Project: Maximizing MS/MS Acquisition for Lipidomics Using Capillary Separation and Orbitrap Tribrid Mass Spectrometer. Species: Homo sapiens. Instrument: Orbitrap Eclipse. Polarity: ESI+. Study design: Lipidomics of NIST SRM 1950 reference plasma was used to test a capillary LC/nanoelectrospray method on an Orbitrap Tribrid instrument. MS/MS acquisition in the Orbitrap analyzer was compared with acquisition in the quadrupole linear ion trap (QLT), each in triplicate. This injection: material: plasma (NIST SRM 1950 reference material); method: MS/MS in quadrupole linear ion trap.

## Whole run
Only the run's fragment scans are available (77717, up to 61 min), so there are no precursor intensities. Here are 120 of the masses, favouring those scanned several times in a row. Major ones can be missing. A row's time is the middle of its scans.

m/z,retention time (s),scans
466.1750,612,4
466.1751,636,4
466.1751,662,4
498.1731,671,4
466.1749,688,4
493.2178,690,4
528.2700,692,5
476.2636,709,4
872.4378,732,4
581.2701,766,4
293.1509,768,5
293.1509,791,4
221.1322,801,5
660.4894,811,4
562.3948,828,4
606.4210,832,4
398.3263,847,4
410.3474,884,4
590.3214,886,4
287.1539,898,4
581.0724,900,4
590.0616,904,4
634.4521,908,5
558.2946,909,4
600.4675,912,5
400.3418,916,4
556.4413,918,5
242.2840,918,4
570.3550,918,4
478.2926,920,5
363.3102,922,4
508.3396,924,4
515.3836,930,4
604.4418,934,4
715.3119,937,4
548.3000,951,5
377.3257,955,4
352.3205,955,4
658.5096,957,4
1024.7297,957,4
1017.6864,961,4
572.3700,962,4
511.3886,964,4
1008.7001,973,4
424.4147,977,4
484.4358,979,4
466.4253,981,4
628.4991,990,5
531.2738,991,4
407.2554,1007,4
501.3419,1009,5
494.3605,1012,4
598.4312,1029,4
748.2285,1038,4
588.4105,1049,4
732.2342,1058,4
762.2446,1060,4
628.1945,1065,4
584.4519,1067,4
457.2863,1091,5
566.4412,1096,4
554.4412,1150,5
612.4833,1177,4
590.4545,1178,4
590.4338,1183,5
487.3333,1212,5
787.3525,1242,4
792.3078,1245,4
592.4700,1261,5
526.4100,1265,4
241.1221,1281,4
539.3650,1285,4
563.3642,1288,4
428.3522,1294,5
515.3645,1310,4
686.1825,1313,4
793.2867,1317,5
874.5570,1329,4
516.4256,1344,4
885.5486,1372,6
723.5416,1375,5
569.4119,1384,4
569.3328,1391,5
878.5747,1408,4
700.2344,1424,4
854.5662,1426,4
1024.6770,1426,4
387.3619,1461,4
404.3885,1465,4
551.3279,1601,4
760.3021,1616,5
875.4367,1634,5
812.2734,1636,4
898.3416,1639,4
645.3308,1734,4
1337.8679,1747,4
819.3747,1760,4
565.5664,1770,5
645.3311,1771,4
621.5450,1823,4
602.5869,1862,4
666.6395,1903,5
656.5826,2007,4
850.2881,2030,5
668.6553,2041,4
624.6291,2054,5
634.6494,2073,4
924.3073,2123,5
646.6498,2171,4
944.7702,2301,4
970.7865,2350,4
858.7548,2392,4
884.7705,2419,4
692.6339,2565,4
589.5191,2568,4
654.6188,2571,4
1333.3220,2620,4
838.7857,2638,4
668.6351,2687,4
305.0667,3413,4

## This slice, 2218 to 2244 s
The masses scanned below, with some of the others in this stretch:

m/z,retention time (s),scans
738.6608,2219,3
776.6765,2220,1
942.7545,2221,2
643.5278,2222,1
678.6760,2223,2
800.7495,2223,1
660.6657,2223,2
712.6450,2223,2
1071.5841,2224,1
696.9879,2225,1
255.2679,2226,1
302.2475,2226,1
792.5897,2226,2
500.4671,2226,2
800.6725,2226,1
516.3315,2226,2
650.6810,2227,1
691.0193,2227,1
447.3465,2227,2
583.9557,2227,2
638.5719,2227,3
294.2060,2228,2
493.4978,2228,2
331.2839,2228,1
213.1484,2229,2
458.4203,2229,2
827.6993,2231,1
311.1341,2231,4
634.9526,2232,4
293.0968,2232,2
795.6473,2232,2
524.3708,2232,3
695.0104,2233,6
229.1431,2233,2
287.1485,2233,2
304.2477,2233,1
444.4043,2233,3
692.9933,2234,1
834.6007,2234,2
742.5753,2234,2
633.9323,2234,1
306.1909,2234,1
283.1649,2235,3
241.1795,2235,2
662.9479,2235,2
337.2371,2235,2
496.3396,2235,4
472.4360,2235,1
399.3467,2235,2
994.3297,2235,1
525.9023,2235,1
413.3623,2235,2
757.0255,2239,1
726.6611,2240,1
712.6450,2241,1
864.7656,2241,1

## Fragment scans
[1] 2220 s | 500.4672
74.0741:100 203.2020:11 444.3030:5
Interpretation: Best ion formula, uncertain: C30H62NO4+.

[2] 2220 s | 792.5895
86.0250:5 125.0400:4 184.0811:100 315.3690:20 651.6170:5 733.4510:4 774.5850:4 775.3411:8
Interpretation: Composition C46H83NO7P+; not identified further. A better scan would help confirm this.

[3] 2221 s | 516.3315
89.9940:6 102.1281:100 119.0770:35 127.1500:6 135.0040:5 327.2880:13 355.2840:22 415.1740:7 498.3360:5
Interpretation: Best ion formula, uncertain: C30H46NO6+.
Peak assignments: 355.2840 = C21H39O4+; 327.2880 = C20H39O3+; 102.1281 = C6H16N+

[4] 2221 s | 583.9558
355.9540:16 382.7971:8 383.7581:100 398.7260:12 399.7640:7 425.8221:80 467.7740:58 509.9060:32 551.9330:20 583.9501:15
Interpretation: Reads as inorganic or metal-containing ion.

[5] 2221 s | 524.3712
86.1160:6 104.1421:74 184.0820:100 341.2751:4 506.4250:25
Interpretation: Best ion formula, uncertain: C26H55NO7P+. A better scan would help confirm this.

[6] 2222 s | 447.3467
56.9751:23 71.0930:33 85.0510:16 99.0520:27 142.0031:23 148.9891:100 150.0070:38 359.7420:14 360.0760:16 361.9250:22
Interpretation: Best ion formula, uncertain: C28H47O4+. A better scan would help confirm this. Much of the strong signal is not assigned to this ion.

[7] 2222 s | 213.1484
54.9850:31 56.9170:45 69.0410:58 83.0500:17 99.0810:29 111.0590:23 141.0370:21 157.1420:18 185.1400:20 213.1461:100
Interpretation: No annotation.

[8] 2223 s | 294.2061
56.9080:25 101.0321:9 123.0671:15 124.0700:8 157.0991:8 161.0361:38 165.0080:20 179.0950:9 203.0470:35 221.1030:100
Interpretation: Best ion formula, uncertain: C17H28NO3+.

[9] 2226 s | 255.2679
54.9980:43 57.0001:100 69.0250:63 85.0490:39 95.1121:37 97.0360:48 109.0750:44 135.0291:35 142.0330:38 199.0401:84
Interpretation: Unassigned.

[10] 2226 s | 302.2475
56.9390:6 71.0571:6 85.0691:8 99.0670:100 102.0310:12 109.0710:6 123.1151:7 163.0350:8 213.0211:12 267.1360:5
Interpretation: Best ion formula, uncertain: C20H32NO+.

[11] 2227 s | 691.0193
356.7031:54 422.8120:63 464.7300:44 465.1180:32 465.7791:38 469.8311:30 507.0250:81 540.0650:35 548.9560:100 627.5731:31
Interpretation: Reads as inorganic or metal-containing ion.

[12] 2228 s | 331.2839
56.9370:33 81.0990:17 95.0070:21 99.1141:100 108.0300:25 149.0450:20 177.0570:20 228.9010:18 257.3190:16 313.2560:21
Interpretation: Best ion formula, uncertain: C19H39O4+. Much of the strong signal is not assigned to this ion.

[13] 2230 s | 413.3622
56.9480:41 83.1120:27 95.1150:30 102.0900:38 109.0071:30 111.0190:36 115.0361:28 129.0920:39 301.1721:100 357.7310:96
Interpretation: Unassigned.

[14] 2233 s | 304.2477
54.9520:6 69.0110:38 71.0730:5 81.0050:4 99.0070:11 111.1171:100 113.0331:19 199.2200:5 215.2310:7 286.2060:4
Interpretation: No annotation.

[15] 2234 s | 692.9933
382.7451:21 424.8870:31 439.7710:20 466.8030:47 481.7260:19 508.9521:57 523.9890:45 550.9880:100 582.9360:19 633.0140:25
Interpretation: Reads as inorganic or metal-containing ion.

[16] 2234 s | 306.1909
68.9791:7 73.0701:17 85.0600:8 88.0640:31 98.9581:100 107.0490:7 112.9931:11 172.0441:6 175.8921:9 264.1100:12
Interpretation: Best ion formula, uncertain: C14H28NO6+. A better scan would help confirm this. Much of the strong signal is not assigned to this ion.

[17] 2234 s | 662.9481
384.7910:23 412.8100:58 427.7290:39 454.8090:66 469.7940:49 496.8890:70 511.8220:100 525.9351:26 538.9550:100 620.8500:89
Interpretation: Reads as inorganic or metal-containing ion.

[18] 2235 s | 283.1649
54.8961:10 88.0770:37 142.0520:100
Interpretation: Best ion formula, uncertain: C14H23N2O4+. A better scan would help confirm this.
Peak assignments: 142.0520 = C9H6N2+•
Structure candidates for C7H11NO2 [2M+H]+, most likely first: 1-morpholin-4-ylprop-2-en-1-one, C=CC(=O)N1CCOCC1, p=24%; something else, p=76%

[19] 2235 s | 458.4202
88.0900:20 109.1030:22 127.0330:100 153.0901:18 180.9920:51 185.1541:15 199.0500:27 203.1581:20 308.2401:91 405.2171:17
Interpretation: Best ion formula, uncertain: C27H56NO4+. Much of the strong signal is not assigned to this ion.

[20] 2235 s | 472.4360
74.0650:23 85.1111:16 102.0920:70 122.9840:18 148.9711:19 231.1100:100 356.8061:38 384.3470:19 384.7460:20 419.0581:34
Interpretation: Best ion formula, uncertain: C28H58NO4+. Much of the strong signal is not assigned to this ion.

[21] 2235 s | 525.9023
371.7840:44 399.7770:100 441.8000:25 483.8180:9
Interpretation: Reads as inorganic or metal-containing ion.

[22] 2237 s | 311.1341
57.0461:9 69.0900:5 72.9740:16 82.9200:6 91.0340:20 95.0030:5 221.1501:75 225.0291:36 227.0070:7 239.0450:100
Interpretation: Reads as siloxane background ion. A better scan would help confirm this.

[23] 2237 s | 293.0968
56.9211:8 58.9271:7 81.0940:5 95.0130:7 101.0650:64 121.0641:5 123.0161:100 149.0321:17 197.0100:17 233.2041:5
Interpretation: Composition C19H14FO2+; not identified further. A better scan would help confirm this. Much of the strong signal is not assigned to this ion.

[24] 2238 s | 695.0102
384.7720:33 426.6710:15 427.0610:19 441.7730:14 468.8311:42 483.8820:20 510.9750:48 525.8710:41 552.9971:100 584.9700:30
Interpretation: Reads as inorganic or metal-containing ion.

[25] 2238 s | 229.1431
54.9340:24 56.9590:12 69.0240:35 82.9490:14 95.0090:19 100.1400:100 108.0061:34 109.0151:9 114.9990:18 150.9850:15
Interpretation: Best ion formula, uncertain: C12H21O4+. Another ion of the same compound would help confirm this. Much of the strong signal is not assigned to this ion.

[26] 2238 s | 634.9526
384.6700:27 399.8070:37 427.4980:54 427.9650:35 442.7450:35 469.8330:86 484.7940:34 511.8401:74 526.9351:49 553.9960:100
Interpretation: Reads as inorganic or metal-containing ion.

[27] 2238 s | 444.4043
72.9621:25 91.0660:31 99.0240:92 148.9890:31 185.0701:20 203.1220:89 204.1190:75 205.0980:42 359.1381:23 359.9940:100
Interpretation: Composition C26H54NO4+; not identified further. A better scan would help confirm this. Much of the strong signal is not assigned to this ion.

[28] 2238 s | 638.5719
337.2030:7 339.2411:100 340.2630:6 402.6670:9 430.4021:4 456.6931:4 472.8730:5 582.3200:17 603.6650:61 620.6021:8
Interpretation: Best ion formula, uncertain: C39H76NO5+.

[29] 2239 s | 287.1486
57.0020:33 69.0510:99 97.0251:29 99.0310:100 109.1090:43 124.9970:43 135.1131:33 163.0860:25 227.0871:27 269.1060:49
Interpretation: No annotation.

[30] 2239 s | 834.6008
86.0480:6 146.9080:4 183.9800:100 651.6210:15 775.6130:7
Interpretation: Best ion formula, uncertain: C48H85NO8P+.

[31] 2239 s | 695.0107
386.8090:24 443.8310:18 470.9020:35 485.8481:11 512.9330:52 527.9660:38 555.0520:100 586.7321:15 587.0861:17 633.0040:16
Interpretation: Reads as inorganic or metal-containing ion.

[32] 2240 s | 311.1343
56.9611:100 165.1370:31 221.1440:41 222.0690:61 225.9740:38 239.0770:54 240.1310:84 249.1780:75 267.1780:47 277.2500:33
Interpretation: Reads as siloxane background ion. A better scan would help confirm this.

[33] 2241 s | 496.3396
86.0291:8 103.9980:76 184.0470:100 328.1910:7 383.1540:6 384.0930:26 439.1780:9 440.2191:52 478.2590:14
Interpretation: Best ion formula, uncertain: C24H51NO7P+. Much of the strong signal is not assigned to this ion.

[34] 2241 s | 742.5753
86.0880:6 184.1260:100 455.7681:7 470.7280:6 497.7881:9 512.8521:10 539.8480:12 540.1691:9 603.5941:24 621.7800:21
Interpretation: Best ion formula, uncertain: C42H81NO7P+.

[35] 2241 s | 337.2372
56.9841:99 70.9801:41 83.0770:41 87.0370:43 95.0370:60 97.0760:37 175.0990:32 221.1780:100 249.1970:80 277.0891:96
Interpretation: Best ion formula, uncertain: C20H33O4+. Much of the strong signal is not assigned to this ion.

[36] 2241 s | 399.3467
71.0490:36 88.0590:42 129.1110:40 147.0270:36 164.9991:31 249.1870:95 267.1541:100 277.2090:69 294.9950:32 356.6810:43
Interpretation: Not annotated.

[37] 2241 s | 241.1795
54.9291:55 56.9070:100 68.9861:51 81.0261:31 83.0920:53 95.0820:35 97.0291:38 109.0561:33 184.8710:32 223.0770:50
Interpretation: Unassigned.

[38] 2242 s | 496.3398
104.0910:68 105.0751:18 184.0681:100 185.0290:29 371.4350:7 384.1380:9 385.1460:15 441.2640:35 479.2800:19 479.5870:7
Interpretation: Best ion formula, uncertain: C24H51NO7P+. Much of the strong signal is not assigned to this ion.

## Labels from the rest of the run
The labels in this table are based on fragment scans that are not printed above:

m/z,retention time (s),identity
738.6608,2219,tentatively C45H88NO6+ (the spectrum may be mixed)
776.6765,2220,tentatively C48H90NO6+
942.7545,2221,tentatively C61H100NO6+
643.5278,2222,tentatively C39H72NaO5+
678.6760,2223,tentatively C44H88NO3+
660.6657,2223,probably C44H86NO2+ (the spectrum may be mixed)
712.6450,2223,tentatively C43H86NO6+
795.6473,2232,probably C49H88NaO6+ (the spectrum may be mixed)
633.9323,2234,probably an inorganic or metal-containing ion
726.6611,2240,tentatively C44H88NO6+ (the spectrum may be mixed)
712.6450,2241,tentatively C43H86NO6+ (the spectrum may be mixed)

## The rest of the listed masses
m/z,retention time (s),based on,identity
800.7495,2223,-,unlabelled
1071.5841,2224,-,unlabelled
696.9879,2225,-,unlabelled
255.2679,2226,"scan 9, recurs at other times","unlabelled (perhaps background, or a peak's tail)"
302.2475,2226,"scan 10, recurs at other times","tentatively C20H32NO+ (perhaps background, or a peak's tail)"
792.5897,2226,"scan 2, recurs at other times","probably C46H83NO7P+ (perhaps background, or a peak's tail)"
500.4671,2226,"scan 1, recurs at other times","tentatively C30H62NO4+ (perhaps background, or a peak's tail)"
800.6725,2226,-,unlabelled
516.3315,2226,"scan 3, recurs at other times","tentatively C30H46NO6+ (perhaps background, or a peak's tail)"
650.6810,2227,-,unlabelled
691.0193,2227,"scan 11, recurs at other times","probably an inorganic or metal-containing ion (perhaps background, or a peak's tail)"
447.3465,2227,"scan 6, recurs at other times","tentatively C28H47O4+ (the spectrum may be mixed) (perhaps background, or a peak's tail)"
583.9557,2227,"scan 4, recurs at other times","probably an inorganic or metal-containing ion (perhaps background, or a peak's tail)"
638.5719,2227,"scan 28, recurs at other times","tentatively C39H76NO5+ (perhaps background, or a peak's tail)"
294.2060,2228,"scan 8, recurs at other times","tentatively C17H28NO3+ (perhaps background, or a peak's tail)"
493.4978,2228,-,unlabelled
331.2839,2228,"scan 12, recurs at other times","tentatively C19H39O4+ (the spectrum may be mixed) (perhaps background, or a peak's tail)"
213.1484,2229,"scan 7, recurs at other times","unlabelled (perhaps background, or a peak's tail)"
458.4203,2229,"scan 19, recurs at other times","tentatively C27H56NO4+ (the spectrum may be mixed) (perhaps background, or a peak's tail)"
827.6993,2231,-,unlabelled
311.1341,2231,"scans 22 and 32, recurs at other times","probably a siloxane background ion (perhaps background, or a peak's tail)"
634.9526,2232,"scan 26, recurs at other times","probably an inorganic or metal-containing ion (perhaps background, or a peak's tail)"
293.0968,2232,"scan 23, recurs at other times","probably C19H14FO2+ (the spectrum may be mixed) (perhaps background, or a peak's tail)"
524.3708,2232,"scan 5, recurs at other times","tentatively C26H55NO7P+ (perhaps background, or a peak's tail)"
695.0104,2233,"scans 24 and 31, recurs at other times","probably an inorganic or metal-containing ion (perhaps background, or a peak's tail)"
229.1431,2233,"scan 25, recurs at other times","tentatively C12H21O4+ (the spectrum may be mixed) (perhaps background, or a peak's tail)"
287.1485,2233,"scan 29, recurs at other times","unlabelled (perhaps background, or a peak's tail)"
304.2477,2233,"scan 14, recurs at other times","unlabelled (perhaps background, or a peak's tail)"
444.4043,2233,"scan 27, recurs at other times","probably C26H54NO4+ (the spectrum may be mixed) (perhaps background, or a peak's tail)"
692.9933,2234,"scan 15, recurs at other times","probably an inorganic or metal-containing ion (perhaps background, or a peak's tail)"
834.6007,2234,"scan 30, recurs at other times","tentatively C48H85NO8P+ (perhaps background, or a peak's tail)"
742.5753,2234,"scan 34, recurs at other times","tentatively C42H81NO7P+ (perhaps background, or a peak's tail)"
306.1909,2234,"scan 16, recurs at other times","tentatively C14H28NO6+ (the spectrum may be mixed) (perhaps background, or a peak's tail)"
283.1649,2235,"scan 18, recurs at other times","tentatively C14H23N2O4+ (perhaps background, or a peak's tail)"
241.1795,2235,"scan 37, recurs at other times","unlabelled (perhaps background, or a peak's tail)"
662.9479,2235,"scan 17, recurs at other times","probably an inorganic or metal-containing ion (perhaps background, or a peak's tail)"
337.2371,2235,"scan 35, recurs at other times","tentatively C20H33O4+ (the spectrum may be mixed) (perhaps background, or a peak's tail)"
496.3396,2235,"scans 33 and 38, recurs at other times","tentatively C24H51NO7P+ (the spectrum may be mixed) (perhaps background, or a peak's tail)"
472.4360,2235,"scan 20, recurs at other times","tentatively C28H58NO4+ (the spectrum may be mixed) (perhaps background, or a peak's tail)"
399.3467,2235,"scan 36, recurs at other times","unlabelled (perhaps background, or a peak's tail)"
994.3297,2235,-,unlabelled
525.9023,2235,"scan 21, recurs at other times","probably an inorganic or metal-containing ion (perhaps background, or a peak's tail)"
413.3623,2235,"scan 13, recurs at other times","unlabelled (perhaps background, or a peak's tail)"
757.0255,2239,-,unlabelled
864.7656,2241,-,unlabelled